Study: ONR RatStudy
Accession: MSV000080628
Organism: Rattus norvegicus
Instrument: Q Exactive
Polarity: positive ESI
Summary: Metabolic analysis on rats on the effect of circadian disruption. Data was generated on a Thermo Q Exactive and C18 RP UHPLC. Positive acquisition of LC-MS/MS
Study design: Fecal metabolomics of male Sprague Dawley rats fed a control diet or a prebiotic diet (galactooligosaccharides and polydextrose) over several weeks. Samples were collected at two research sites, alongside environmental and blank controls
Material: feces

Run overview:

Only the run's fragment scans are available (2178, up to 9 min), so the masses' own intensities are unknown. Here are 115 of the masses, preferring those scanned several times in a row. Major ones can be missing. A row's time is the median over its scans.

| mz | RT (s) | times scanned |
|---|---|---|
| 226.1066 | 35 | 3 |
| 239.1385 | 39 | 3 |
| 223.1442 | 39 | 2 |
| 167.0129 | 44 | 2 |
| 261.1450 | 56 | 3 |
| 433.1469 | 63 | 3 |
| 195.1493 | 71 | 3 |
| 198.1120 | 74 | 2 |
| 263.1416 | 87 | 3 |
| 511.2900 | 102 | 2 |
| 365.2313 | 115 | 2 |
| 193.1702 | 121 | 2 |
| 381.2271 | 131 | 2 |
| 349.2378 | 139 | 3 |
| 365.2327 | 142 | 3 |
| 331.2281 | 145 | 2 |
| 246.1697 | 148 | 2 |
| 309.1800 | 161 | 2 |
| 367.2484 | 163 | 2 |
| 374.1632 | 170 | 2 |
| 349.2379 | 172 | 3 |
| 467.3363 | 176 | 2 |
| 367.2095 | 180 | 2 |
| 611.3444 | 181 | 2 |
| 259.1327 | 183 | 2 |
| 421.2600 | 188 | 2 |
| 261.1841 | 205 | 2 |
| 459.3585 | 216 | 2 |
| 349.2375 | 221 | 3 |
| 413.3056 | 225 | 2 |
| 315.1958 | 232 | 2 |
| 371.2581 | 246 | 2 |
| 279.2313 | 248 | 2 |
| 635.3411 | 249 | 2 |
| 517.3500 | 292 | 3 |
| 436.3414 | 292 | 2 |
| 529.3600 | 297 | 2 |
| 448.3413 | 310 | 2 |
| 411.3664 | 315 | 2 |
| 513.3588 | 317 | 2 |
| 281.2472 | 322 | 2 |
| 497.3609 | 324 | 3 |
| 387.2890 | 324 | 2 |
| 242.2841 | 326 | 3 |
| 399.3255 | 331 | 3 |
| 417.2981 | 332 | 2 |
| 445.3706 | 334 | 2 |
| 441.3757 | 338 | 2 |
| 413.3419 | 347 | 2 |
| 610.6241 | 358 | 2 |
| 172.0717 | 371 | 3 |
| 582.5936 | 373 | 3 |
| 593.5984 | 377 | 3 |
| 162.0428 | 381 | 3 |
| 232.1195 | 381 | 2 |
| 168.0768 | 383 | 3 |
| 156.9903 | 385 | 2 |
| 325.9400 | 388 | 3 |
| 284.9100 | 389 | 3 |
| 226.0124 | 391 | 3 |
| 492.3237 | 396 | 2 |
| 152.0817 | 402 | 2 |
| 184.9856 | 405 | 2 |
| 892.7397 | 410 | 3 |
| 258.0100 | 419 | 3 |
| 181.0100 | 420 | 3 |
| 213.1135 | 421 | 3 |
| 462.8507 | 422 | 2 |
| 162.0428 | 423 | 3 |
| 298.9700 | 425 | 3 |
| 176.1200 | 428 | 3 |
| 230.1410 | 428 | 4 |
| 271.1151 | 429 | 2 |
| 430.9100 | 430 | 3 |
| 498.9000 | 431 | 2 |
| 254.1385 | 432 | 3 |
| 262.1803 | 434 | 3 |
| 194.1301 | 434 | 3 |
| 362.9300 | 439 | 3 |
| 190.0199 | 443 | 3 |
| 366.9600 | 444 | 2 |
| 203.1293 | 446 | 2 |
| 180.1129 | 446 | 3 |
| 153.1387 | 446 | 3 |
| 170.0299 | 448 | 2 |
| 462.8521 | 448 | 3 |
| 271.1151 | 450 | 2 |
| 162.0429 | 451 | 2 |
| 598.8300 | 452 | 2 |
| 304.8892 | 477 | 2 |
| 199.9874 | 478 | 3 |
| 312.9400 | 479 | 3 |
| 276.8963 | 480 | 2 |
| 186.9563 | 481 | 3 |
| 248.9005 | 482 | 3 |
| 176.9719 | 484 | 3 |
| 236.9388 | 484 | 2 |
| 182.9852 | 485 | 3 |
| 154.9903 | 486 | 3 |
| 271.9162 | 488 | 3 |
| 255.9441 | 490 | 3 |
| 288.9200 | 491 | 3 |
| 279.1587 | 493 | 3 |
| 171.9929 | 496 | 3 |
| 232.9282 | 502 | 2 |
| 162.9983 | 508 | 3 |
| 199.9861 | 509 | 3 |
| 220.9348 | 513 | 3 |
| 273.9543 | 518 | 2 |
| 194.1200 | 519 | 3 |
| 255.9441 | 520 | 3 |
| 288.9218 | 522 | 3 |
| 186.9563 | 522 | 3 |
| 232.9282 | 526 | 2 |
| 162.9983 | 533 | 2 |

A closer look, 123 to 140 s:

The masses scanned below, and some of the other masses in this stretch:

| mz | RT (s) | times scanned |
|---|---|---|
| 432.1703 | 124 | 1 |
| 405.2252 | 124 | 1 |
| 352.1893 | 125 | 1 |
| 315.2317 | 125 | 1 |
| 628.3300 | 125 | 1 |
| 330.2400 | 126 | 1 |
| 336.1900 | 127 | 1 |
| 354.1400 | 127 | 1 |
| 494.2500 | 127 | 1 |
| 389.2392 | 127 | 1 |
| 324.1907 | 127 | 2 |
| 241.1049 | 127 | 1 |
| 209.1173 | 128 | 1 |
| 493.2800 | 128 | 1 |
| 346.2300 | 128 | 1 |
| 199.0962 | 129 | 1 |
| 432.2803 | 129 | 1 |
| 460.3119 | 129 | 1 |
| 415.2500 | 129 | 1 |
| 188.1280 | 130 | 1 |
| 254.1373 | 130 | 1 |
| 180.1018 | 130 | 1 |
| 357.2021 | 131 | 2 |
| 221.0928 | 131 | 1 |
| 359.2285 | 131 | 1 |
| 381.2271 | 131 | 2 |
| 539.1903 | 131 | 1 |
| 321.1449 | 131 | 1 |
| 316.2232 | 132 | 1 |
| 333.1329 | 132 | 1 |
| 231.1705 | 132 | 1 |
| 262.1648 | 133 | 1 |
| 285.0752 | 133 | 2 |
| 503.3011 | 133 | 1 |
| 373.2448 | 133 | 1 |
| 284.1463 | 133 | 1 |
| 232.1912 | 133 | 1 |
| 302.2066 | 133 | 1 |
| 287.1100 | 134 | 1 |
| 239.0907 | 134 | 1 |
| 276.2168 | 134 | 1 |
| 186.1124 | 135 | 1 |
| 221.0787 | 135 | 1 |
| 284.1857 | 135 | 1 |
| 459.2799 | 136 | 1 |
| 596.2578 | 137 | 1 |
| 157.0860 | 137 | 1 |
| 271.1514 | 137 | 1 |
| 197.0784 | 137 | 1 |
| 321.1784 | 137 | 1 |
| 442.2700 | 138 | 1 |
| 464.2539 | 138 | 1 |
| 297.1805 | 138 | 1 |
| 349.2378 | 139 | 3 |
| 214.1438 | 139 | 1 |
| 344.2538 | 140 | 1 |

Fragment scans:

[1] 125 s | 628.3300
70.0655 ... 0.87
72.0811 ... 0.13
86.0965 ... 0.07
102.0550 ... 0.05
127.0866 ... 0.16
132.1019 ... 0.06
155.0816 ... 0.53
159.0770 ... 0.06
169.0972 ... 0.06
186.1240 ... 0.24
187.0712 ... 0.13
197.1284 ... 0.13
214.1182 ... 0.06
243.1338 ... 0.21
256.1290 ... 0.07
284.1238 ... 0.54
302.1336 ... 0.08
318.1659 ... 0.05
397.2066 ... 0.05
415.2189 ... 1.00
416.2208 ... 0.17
Ion C27H46N7O10+, likely [M+H]+ of C27H45N7O10; structure open. Likely class: Carboxylic acids and derivatives.
Peak formulas, by exact mass: m/z 415.2189 C18H31N4O7+ | m/z 302.1336 C12H20N3O6+ | m/z 214.1182 C9H16N3O3+ | m/z 197.1284 C10H17N2O2+ | m/z 187.0712 C7H11N2O4+ | m/z 186.1240 C8H16N3O2+ | m/z 169.0972 C8H13N2O2+ | m/z 159.0770 C6H11N2O3+ | m/z 155.0816 C7H11N2O2+ | m/z 132.1019 C6H14NO2+ | m/z 127.0866 C6H11N2O+ | m/z 102.0550 C4H8NO2+ | m/z 86.0965 C5H12N+ | m/z 72.0811 C4H10N+ | m/z 70.0655 C4H8N+

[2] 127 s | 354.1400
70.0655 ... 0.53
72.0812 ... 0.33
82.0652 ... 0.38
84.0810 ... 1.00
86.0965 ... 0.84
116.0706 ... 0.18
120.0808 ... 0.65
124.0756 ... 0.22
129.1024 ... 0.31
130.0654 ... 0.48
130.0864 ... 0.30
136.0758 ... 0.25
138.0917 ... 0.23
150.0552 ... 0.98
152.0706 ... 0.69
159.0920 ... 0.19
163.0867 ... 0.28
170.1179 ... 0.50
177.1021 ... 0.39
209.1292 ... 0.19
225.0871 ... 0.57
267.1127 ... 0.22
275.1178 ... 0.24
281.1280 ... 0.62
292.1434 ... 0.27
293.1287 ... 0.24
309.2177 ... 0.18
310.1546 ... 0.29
Small ions: 130.0654 C9H8N+, 120.0808 C8H10N+, 116.0706 C5H10NO2+, 86.0965 C5H12N+, 84.0810 C5H10N+, 82.0652 C5H8N+, 72.0812 C4H10N+, 70.0655 C4H8N+. Often a marker: 130.0654 (indole methylene), 120.0808 (phenylalanine immonium), 86.0965 (leucine or isoleucine immonium); isomers are possible. No confident formula. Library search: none.

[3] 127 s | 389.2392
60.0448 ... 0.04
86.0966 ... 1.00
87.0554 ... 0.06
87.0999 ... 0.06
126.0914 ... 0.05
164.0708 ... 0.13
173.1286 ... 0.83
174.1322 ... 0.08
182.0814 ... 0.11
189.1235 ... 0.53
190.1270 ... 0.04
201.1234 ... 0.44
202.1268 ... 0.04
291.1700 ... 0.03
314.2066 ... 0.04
Ion C17H33N4O6+, likely [M+H]+ of C17H32N4O6; structure open. Likely class: Polypeptides.
Peak formulas, by exact mass: m/z 314.2066 C15H28N3O4+ loss of C2H5NO2 | m/z 201.1234 C9H17N2O3+ | m/z 189.1235 C8H17N2O3+ | m/z 182.0814 C9H12NO3+ | m/z 173.1286 C8H17N2O2+ | m/z 164.0708 C9H10NO2+ | m/z 126.0914 C7H12NO+ | m/z 87.0554 C3H7N2O+ | m/z 86.0966 C5H12N+
Chance of each structure for C17H32N4O6 [M+H]+: 12% CC(C)CC(NC(=O)C(N)CO)C(=O)NC(CC(C)C)C(=O)NCC(=O)O (in silico) | 3% CCC(C)C(NC(=O)C(N)CO)C(=O)NC(CC(C)C)C(=O)NCC(=O)O (in silico) | 85% none of these

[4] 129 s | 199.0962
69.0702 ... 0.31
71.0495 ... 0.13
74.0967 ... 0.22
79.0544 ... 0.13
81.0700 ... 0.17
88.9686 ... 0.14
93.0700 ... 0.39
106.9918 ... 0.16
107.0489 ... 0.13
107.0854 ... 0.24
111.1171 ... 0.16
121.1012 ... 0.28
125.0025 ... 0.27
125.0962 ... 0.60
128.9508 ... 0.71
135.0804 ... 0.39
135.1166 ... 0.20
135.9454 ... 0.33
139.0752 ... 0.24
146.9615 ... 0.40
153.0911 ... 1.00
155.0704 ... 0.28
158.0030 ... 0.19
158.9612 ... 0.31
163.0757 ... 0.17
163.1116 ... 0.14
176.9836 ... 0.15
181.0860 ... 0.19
Ion C10H15O4+, likely [M+H]+ of C10H14O4; structure open.
Peak formulas, by exact mass: m/z 181.0860 C10H13O3+ loss of H2O | m/z 163.0757 C10H11O2+ loss of 2 H2O | m/z 155.0704 C8H11O3+ loss of C2H4O | m/z 153.0911 C9H13O2+ loss of CH2O2 | m/z 139.0752 C8H11O2+ loss of C2H4O2 | m/z 135.0804 C9H11O+ loss of CH2O2 + H2O | m/z 125.0962 C8H13O+ loss of C2H2O3 | m/z 111.1171 C8H15+ loss of C2O4 | m/z 107.0854 C8H11+ loss of C2H4O4 | m/z 107.0489 C7H7O+ loss of C3H8O3 | m/z 93.0700 C7H9+ | m/z 81.0700 C6H9+ | m/z 79.0544 C6H7+ | m/z 71.0495 C4H7O+ | m/z 69.0702 C5H9+

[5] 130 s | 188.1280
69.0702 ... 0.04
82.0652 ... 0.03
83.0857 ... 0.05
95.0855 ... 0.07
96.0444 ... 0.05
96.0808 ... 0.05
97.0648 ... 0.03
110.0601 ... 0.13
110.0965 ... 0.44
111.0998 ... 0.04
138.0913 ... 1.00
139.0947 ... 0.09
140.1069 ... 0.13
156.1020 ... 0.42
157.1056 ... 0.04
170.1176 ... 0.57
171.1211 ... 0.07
Ion C9H18NO3+, likely [M+H]+ of C9H17NO3; structure open.
Peak formulas, by exact mass: m/z 170.1176 C9H16NO2+ loss of H2O | m/z 156.1020 C8H14NO2+ loss of CH4O | m/z 140.1069 C8H14NO+ loss of CH4O2 | m/z 138.0913 C8H12NO+ | m/z 110.0965 C7H12N+ loss of C2H6O3 | m/z 110.0601 C6H8NO+ | m/z 96.0808 C6H10N+ loss of C3H8O3 | m/z 96.0444 C5H6NO+ | m/z 95.0855 C7H11+ loss of C2H7NO3 | m/z 83.0857 C6H11+

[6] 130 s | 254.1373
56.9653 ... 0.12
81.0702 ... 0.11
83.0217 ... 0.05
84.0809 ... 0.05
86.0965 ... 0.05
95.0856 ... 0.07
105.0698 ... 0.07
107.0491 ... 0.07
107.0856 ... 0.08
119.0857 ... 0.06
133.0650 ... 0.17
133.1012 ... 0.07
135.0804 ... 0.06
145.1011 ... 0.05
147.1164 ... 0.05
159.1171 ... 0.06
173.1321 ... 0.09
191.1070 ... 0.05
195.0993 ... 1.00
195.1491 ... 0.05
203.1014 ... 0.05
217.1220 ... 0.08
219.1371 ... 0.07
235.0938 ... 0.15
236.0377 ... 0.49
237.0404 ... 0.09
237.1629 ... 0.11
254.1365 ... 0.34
The ion is C11H21NNaO4+. This ion alone may not settle the call.
Peak formulas, by exact mass: m/z 254.1365 precursor | m/z 195.0993 C9H16NaO3+ loss of C2H5NO | m/z 135.0804 C9H11O+ | m/z 133.1012 C10H13+ | m/z 133.0650 C9H9O+ | m/z 119.0857 C9H11+ | m/z 107.0856 C8H11+ | m/z 107.0491 C7H7O+ | m/z 105.0698 C8H9+ | m/z 95.0856 C7H11+ | m/z 86.0965 C5H12N+ | m/z 84.0809 C5H10N+ | m/z 81.0702 C6H9+

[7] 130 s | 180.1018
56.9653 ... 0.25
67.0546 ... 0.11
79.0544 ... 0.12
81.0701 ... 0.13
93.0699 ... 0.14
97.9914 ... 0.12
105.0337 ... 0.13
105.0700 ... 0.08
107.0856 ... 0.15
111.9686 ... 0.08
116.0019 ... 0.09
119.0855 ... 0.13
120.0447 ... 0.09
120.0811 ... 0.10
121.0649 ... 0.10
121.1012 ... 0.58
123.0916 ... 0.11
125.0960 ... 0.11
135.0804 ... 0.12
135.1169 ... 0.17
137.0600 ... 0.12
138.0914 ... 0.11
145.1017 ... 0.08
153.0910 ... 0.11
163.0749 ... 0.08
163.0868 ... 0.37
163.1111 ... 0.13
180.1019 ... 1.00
The ion is C10H14NO2+. Possibly formed in the source.
Peak formulas, by exact mass: m/z 180.1019 precursor | m/z 163.0749 C10H11O2+ loss of NH3 | m/z 153.0910 C9H13O2+ loss of HCN | m/z 138.0914 C8H12NO+ loss of C2H2O | m/z 137.0600 C8H9O2+ loss of C2H5N | m/z 135.0804 C9H11O+ loss of CH3NO | m/z 125.0960 C8H13O+ loss of C2HNO | m/z 121.0649 C8H9O+ loss of C2H5NO | m/z 120.0811 C8H10N+ loss of C2H4O2 | m/z 120.0447 C7H6NO+ loss of C3H8O | m/z 119.0855 C9H11+ loss of CH3NO2 | m/z 107.0856 C8H11+ loss of C2H3NO2 | m/z 105.0700 C8H9+ loss of C2H5NO2 | m/z 105.0337 C7H5O+ loss of C3H9NO | m/z 93.0699 C7H9+ loss of C3H5NO2 | m/z 81.0701 C6H9+ loss of C4H5NO2 | m/z 79.0544 C6H7+ | m/z 67.0546 C5H7+

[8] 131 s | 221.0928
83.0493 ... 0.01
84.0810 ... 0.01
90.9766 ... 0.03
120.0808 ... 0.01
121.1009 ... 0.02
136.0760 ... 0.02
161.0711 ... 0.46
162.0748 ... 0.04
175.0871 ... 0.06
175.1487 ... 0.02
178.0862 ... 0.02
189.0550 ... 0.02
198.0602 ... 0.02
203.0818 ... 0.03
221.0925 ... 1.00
Ion C11H13N2O3+, likely [M+H]+ of C11H12N2O3; structure open.
Peak formulas, by exact mass: m/z 221.0925 precursor | m/z 203.0818 C11H11N2O2+ loss of H2O | m/z 175.0871 C10H11N2O+ loss of CH2O2 | m/z 161.0711 C9H9N2O+ loss of C2H4O2 | m/z 136.0760 C8H10NO+ loss of C3H3NO2

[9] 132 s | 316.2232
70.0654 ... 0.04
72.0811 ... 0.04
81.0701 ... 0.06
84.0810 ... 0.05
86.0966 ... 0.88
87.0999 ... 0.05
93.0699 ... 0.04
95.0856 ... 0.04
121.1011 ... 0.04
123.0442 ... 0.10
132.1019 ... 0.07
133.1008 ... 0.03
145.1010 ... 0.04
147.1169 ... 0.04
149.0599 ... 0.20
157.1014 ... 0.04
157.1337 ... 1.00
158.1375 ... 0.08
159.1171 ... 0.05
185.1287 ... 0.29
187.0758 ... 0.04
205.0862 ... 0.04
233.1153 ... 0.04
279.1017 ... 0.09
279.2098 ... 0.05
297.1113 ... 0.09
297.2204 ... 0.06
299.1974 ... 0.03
Ion C15H30N3O4+, likely [M+H]+ of C15H29N3O4; structure open.
Peak formulas, by exact mass: m/z 185.1287 C9H17N2O2+ | m/z 159.1171 C12H15+ | m/z 157.1337 C8H17N2O+ | m/z 149.0599 C9H9O2+ | m/z 145.1010 C11H13+ | m/z 132.1019 C6H14NO2+ | m/z 123.0442 C7H7O2+ | m/z 95.0856 C7H11+ | m/z 86.0966 C5H12N+ | m/z 84.0810 C5H10N+ | m/z 81.0701 C6H9+ | m/z 70.0654 C4H8N+
Chance of each structure for C15H29N3O4 [M+H]+: 8% Ala-Ile-Ile, CCC(C)C(NC(=O)C(NC(=O)C(C)N)C(C)CC)C(=O)O | 6% Ala-Ile-Leu, CCC(C)C(NC(=O)C(C)N)C(=O)NC(CC(C)C)C(=O)O | 5% Ala-Leu-Ile, CCC(C)C(NC(=O)C(CC(C)C)NC(=O)C(C)N)C(=O)O | 3% Ala-Leu-Leu, CC(C)CC(NC(=O)C(CC(C)C)NC(=O)C(C)N)C(=O)O | 78% none of these

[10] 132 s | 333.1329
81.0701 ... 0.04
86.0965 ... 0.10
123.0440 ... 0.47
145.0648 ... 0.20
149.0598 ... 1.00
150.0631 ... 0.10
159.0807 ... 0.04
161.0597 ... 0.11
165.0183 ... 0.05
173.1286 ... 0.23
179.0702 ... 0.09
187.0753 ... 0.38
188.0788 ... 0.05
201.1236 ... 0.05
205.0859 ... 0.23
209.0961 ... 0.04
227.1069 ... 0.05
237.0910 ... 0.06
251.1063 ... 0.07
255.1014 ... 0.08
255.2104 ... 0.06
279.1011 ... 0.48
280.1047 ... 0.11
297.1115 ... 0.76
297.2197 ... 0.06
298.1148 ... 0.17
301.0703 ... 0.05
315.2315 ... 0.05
The ion is C18H21O6+.
Peak formulas, by exact mass: m/z 297.1115 C18H17O4+ loss of 2 H2O | m/z 279.1011 C18H15O3+ loss of 3 H2O | m/z 255.1014 C16H15O3+ loss of C2H6O3 | m/z 251.1063 C17H15O2+ | m/z 237.0910 C16H13O2+ | m/z 227.1069 C15H15O2+ | m/z 209.0961 C15H13O+ | m/z 205.0859 C12H13O3+ | m/z 187.0753 C12H11O2+ | m/z 179.0702 C10H11O3+ | m/z 165.0183 C8H5O4+ | m/z 161.0597 C10H9O2+ | m/z 149.0598 C9H9O2+ | m/z 145.0648 C10H9O+ | m/z 123.0440 C7H7O2+

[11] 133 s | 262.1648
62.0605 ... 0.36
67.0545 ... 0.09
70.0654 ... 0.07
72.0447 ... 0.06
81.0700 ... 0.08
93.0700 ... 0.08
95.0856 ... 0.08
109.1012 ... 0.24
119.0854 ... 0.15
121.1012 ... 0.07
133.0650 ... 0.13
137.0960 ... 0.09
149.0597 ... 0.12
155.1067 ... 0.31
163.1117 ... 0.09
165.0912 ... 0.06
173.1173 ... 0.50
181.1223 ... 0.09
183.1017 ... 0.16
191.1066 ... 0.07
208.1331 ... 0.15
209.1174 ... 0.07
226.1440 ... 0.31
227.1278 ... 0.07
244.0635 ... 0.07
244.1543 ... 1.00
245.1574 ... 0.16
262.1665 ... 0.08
Ion C12H24NO5+, likely [M+H]+ of C12H23NO5; structure open.
Peak formulas, by exact mass: m/z 262.1665 precursor | m/z 244.1543 C12H22NO4+ loss of H2O | m/z 227.1278 C12H19O4+ loss of H2O + NH3 | m/z 226.1440 C12H20NO3+ loss of 2 H2O | m/z 209.1174 C12H17O3+ loss of 2 H2O + NH3 | m/z 208.1331 C12H18NO2+ loss of 3 H2O | m/z 191.1066 C12H15O2+ | m/z 183.1017 C10H15O3+ | m/z 181.1223 C11H17O2+ | m/z 173.1173 C9H17O3+ loss of C3H7NO2 | m/z 165.0912 C10H13O2+ | m/z 163.1117 C11H15O+ | m/z 155.1067 C9H15O2+ | m/z 149.0597 C9H9O2+ | m/z 137.0960 C9H13O+ | m/z 133.0650 C9H9O+ | m/z 119.0854 C9H11+ | m/z 109.1012 C8H13+ | m/z 95.0856 C7H11+ | m/z 93.0700 C7H9+ | m/z 81.0700 C6H9+ | m/z 72.0447 C3H6NO+ | m/z 70.0654 C4H8N+ | m/z 67.0545 C5H7+ | m/z 62.0605 C2H8NO+

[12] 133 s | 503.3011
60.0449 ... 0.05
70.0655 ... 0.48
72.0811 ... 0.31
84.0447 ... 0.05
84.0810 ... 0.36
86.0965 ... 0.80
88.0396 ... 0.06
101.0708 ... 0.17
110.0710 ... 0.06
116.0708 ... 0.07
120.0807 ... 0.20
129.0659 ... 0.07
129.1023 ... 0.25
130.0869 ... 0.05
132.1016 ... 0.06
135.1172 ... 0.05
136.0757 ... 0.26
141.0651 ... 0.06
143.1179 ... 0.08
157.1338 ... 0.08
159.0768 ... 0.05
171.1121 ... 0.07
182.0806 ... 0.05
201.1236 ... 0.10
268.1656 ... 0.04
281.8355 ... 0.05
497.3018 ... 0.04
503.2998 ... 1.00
Small ions: 135.1172 C10H15+, 130.0869 C6H12NO2+, 120.0807 C8H10N+, 116.0708 C5H10NO2+, 101.0708 C4H9N2O+, 88.0396 C3H6NO2+, 86.0965 C5H12N+, 84.0810 C5H10N+, 84.0447 C4H6NO+, 72.0811 C4H10N+, 70.0655 C4H8N+, 60.0449 C2H6NO+. Often a marker: 120.0807 (phenylalanine immonium), 86.0965 (leucine or isoleucine immonium), 84.0810 (lysine or pipecolate immonium); isomers are possible. No confident formula. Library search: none.

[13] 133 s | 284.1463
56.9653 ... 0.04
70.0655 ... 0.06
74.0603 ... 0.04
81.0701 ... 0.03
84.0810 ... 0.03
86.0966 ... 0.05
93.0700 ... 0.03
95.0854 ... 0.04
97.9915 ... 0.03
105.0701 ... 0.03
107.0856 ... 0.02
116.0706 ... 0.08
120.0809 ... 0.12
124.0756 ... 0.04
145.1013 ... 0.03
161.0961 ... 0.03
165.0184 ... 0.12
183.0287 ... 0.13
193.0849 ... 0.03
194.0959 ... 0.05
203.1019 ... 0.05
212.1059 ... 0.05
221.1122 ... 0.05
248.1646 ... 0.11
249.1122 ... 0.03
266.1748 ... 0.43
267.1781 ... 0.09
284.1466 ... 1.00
Elutes with scan 11, and together they fit one molecule, C12H23NO5, as [M+H]+ there and [M+Na]+ here. So this ion is probably C12H23NNaO5+.

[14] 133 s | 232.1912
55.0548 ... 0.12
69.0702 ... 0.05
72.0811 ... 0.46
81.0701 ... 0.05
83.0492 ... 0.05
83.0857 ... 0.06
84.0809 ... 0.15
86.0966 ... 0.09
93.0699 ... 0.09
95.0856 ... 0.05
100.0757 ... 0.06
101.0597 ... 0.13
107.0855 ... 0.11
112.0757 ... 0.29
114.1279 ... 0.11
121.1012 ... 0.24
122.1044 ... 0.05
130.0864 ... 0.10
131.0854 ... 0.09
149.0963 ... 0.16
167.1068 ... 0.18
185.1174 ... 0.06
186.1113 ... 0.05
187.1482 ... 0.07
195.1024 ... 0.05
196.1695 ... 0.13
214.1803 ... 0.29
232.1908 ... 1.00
Ion C12H26NO3+, likely [M+H]+ of C12H25NO3; structure open.
Peak formulas, by exact mass: m/z 232.1908 precursor | m/z 214.1803 C12H24NO2+ loss of H2O | m/z 196.1695 C12H22NO+ loss of 2 H2O | m/z 130.0864 C6H12NO2+ | m/z 114.1279 C7H16N+ | m/z 112.0757 C6H10NO+ | m/z 107.0855 C8H11+ | m/z 101.0597 C5H9O2+ | m/z 100.0757 C5H10NO+ | m/z 95.0856 C7H11+ | m/z 93.0699 C7H9+ | m/z 86.0966 C5H12N+ | m/z 84.0809 C5H10N+ | m/z 83.0857 C6H11+ | m/z 83.0492 C5H7O+ | m/z 81.0701 C6H9+ | m/z 72.0811 C4H10N+ | m/z 69.0702 C5H9+ | m/z 55.0548 C4H7+

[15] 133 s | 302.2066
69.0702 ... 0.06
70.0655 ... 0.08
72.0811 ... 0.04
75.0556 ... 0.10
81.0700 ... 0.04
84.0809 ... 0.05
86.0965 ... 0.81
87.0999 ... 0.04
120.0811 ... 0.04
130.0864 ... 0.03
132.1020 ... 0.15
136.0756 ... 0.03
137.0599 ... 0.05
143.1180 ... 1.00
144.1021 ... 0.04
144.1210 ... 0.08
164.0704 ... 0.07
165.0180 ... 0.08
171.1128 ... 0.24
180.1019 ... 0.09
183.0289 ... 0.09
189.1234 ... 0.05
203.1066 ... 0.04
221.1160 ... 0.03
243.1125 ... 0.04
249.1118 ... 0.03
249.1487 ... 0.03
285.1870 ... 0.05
Ion C14H28N3O4+, likely [M+H]+ of C14H27N3O4; structure open.
Peak formulas, by exact mass: m/z 189.1234 C8H17N2O3+ | m/z 171.1128 C8H15N2O2+ | m/z 165.0180 C8H5O4+ | m/z 164.0704 C9H10NO2+ | m/z 143.1180 C7H15N2O+ | m/z 137.0599 C8H9O2+ | m/z 132.1020 C6H14NO2+ | m/z 86.0965 C5H12N+ | m/z 84.0809 C5H10N+ | m/z 75.0556 C2H7N2O+ | m/z 72.0811 C4H10N+ | m/z 70.0655 C4H8N+ | m/z 69.0702 C5H9+
Chance of each structure for C14H27N3O4 [M+H]+: 7% Gly-Ile-Ile, CCC(C)C(NC(=O)C(NC(=O)CN)C(C)CC)C(=O)O | 4% Gly-Leu-Ile, CCC(C)C(NC(=O)C(CC(C)C)NC(=O)CN)C(=O)O | 3% Gly-Ile-Leu, CCC(C)C(NC(=O)CN)C(=O)NC(CC(C)C)C(=O)O | 86% none of these

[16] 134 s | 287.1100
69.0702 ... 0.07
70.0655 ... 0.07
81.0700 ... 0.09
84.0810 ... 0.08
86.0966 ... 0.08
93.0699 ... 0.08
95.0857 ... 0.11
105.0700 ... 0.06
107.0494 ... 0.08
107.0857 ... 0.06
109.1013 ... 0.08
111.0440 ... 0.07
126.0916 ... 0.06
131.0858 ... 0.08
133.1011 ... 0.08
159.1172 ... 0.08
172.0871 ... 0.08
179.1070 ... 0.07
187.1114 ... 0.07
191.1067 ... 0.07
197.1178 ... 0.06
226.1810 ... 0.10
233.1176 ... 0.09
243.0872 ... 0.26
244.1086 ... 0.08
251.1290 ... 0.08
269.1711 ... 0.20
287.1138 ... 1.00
Small ions: 159.1172 C12H15+, 133.1011 C10H13+, 131.0858 C10H11+, 109.1013 C8H13+, 107.0857 C8H11+, 105.0700 C8H9+, 95.0857 C7H11+, 93.0699 C7H9+, 86.0966 C5H12N+, 84.0810 C5H10N+, 81.0700 C6H9+, 70.0655 C4H8N+, 69.0702 C5H9+. Often a marker: 86.0966 (leucine or isoleucine immonium), 84.0810 (lysine or pipecolate immonium), 70.0655 (proline immonium); isomers are possible. No confident formula. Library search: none.

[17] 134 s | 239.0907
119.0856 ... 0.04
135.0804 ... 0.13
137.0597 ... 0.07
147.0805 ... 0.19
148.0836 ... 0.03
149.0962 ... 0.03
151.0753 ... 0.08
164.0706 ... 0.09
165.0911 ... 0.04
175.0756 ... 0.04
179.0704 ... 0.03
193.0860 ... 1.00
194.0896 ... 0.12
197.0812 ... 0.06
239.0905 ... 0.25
Ion C12H15O5+, likely [M+H]+ of C12H14O5; structure open.
Peak formulas, by exact mass: m/z 239.0905 precursor | m/z 197.0812 C10H13O4+ loss of C2H2O | m/z 193.0860 C11H13O3+ loss of CH2O2 | m/z 151.0753 C9H11O2+ loss of C3H4O3 | m/z 147.0805 C10H11O+ loss of C2H4O4 | m/z 137.0597 C8H9O2+ | m/z 135.0804 C9H11O+

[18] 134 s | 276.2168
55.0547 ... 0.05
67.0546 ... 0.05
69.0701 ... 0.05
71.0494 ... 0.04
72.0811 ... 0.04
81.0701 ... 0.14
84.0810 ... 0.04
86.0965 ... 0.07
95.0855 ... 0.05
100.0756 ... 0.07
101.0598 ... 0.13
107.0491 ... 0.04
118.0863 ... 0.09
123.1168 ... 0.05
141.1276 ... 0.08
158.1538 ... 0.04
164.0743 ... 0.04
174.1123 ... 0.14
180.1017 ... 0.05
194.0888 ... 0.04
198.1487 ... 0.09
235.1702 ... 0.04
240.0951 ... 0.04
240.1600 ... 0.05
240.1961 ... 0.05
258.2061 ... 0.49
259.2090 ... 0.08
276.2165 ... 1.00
Ion C14H30NO4+, likely [M+H]+ of C14H29NO4; structure open.
Peak formulas, by exact mass: m/z 276.2165 precursor | m/z 258.2061 C14H28NO3+ loss of H2O | m/z 240.1961 C14H26NO2+ loss of 2 H2O | m/z 198.1487 C11H20NO2+ | m/z 174.1123 C8H16NO3+ | m/z 158.1538 C9H20NO+ | m/z 141.1276 C9H17O+ | m/z 123.1168 C9H15+ | m/z 118.0863 C5H12NO2+ | m/z 107.0491 C7H7O+ | m/z 101.0598 C5H9O2+ | m/z 100.0756 C5H10NO+ | m/z 95.0855 C7H11+ | m/z 86.0965 C5H12N+ | m/z 84.0810 C5H10N+ | m/z 81.0701 C6H9+ | m/z 72.0811 C4H10N+ | m/z 71.0494 C4H7O+ | m/z 69.0701 C5H9+ | m/z 67.0546 C5H7+ | m/z 55.0547 C4H7+

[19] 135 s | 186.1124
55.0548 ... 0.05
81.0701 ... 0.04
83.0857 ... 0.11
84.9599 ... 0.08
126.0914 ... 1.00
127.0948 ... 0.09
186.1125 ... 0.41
Ion C9H16NO3+, likely [M+H]+ of C9H15NO3; structure open.
Peak formulas, by exact mass: m/z 186.1125 precursor | m/z 126.0914 C7H12NO+ loss of C2H4O2 | m/z 83.0857 C6H11+ | m/z 81.0701 C6H9+ | m/z 55.0548 C4H7+

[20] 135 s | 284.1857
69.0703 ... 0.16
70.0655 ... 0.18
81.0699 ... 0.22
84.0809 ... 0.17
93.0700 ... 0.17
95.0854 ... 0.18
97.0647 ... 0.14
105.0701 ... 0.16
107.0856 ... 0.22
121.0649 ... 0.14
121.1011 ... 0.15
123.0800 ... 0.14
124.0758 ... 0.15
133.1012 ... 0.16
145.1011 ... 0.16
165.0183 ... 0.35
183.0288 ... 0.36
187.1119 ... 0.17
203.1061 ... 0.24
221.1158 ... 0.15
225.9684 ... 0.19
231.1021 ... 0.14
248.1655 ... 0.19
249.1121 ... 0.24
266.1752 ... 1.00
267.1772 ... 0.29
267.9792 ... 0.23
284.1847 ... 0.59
The ion is C15H26NO4+.
Peak formulas, by exact mass: m/z 284.1847 precursor | m/z 266.1752 C15H24NO3+ loss of H2O | m/z 248.1655 C15H22NO2+ loss of 2 H2O | m/z 221.1158 C13H17O3+ | m/z 203.1061 C13H15O2+ | m/z 187.1119 C13H15O+ | m/z 145.1011 C11H13+ | m/z 133.1012 C10H13+ | m/z 124.0758 C7H10NO+ | m/z 123.0800 C8H11O+ | m/z 121.0649 C8H9O+ | m/z 107.0856 C8H11+ | m/z 105.0701 C8H9+ | m/z 97.0647 C6H9O+ | m/z 95.0854 C7H11+ | m/z 93.0700 C7H9+ | m/z 84.0809 C5H10N+ | m/z 81.0699 C6H9+ | m/z 70.0655 C4H8N+ | m/z 69.0703 C5H9+

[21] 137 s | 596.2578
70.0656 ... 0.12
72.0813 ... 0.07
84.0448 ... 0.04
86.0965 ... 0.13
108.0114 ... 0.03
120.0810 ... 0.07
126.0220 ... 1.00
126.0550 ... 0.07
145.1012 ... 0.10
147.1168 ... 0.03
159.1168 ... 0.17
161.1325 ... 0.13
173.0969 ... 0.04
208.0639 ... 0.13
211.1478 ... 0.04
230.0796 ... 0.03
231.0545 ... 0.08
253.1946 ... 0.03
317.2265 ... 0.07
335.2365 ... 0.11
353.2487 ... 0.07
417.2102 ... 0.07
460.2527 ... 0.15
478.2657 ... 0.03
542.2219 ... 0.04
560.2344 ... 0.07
Ion C26H46NO10S2+, likely [M+H]+ of C26H45NO10S2; structure open. Likely class: Steroids and steroid derivatives.
Peak formulas, by exact mass: m/z 560.2344 C26H42NO8S2+ loss of 2 H2O | m/z 335.2365 C24H31O+ | m/z 317.2265 C24H29+ | m/z 231.0545 C6H15O7S+ | m/z 211.1478 C16H19+ | m/z 208.0639 C7H14NO4S+ | m/z 161.1325 C12H17+ | m/z 159.1168 C12H15+ | m/z 145.1012 C11H13+ | m/z 126.0550 C6H8NO2+ | m/z 126.0220 C2H8NO3S+ | m/z 120.0810 C8H10N+ | m/z 86.0965 C5H12N+ | m/z 72.0813 C4H10N+ | m/z 70.0656 C4H8N+

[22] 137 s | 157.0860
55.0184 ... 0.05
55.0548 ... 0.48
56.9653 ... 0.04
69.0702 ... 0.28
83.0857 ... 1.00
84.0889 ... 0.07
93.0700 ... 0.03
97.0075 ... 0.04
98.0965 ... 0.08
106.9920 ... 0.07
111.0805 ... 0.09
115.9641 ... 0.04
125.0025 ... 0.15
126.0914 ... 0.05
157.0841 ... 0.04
The ion is C8H13O3+.
Peak formulas, by exact mass: m/z 111.0805 C7H11O+ loss of CH2O2 | m/z 83.0857 C6H11+ loss of C2H2O3 | m/z 69.0702 C5H9+ loss of C3H4O3 | m/z 55.0548 C4H7+ | m/z 55.0184 C3H3O+

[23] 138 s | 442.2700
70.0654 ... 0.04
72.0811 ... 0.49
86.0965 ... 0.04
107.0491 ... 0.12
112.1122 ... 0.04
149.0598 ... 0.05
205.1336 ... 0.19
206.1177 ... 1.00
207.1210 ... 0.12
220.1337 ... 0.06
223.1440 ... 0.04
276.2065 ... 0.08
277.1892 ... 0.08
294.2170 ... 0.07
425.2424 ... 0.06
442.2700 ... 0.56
Ion C25H36N3O4+, likely [M+H]+ of C25H35N3O4; structure open. Likely class: Phenols.
Peak formulas, by exact mass: m/z 442.2700 precursor | m/z 425.2424 C25H33N2O4+ loss of NH3 | m/z 294.2170 C16H28N3O2+ | m/z 277.1892 C16H25N2O2+ | m/z 276.2065 C16H26N3O+ | m/z 220.1337 C13H18NO2+ | m/z 206.1177 C12H16NO2+ | m/z 205.1336 C12H17N2O+ | m/z 149.0598 C9H9O2+ | m/z 107.0491 C7H7O+ | m/z 86.0965 C5H12N+ | m/z 72.0811 C4H10N+ | m/z 70.0654 C4H8N+
Chance of each structure for C25H35N3O4 [M+H]+: 17% NCCCCN(CCCNC(=O)CCc1ccc(O)cc1)C(=O)CCc1ccc(O)cc1 (in silico) | 3% O=C(CCc1ccc(O)cc1)NCCCCNCCCNC(=O)CCc1ccc(O)cc1 (in silico) | 80% none of these

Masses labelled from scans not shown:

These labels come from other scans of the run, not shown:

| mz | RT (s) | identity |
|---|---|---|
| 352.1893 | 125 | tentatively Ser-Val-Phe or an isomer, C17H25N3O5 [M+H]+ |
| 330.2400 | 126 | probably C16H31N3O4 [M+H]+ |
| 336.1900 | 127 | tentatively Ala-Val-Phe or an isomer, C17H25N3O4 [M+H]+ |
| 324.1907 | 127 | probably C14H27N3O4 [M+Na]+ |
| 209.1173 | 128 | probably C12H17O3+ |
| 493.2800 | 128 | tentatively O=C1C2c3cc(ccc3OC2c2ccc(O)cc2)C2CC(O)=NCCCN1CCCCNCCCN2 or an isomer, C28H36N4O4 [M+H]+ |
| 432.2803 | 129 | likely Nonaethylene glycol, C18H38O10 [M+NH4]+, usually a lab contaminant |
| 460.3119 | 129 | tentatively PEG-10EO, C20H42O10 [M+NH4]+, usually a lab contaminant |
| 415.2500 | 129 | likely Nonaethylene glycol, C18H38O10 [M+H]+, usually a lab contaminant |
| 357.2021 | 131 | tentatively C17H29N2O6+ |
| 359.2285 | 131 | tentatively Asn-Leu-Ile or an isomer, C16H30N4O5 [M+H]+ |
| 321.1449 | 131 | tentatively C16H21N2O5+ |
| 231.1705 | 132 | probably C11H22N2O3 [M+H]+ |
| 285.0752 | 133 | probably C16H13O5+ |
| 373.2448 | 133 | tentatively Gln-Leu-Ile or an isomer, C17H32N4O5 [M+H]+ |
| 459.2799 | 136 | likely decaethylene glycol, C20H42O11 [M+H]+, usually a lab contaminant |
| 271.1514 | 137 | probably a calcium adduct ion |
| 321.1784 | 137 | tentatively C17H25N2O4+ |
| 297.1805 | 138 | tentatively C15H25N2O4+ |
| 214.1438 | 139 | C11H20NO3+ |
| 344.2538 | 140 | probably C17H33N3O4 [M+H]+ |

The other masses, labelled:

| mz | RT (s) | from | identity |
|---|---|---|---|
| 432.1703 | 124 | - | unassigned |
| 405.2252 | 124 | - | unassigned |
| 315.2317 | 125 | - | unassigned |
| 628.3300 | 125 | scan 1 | probably C27H45N7O10 [M+H]+ |
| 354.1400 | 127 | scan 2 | unassigned |
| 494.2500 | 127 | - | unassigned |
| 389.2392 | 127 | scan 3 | probably C17H32N4O6 [M+H]+ |
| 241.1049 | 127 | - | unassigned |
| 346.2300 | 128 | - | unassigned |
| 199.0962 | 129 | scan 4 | probably C10H14O4 [M+H]+ |
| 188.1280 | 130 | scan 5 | probably C9H17NO3 [M+H]+ |
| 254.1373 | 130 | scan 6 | probably C11H21NNaO4+ |
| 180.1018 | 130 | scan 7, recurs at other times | C10H14NO2+ (perhaps background, or a peak's tail) |
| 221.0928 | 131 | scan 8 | probably C11H12N2O3 [M+H]+ |
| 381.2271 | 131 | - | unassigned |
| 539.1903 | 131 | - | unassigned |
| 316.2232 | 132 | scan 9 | probably C15H29N3O4 [M+H]+ |
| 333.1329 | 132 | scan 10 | C18H21O6+ |
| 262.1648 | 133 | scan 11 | probably C12H23NO5 [M+H]+ |
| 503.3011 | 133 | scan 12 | unassigned |
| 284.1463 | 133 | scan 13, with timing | probably [M+Na]+ of the molecule that gives 262.1648 (C12H23NO5) |
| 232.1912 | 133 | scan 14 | probably C12H25NO3 [M+H]+ |
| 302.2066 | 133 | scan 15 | probably C14H27N3O4 [M+H]+ |
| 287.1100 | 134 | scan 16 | unassigned |
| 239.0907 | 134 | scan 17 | probably C12H14O5 [M+H]+ |
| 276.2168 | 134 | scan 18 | probably C14H29NO4 [M+H]+ |
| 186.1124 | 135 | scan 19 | probably C9H15NO3 [M+H]+ |
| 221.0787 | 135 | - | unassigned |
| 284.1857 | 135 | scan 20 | C15H26NO4+ |
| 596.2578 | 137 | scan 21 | probably C26H45NO10S2 [M+H]+ |
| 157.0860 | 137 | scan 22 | C8H13O3+ |
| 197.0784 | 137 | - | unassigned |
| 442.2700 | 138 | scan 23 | probably C25H35N3O4 [M+H]+ |
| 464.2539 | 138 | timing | probably [M+Na]+ of the molecule that gives 442.2700 (C25H35N3O4) |
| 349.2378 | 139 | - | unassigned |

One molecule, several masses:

- At 133 s, 2 masses probably come from one molecule, C12H23NO5: 262.1648 [M+H]+ and 284.1463 [M+Na]+.
- At 138 s, 2 masses probably come from one molecule, C25H35N3O4: 442.2700 [M+H]+ and 464.2539 [M+Na]+.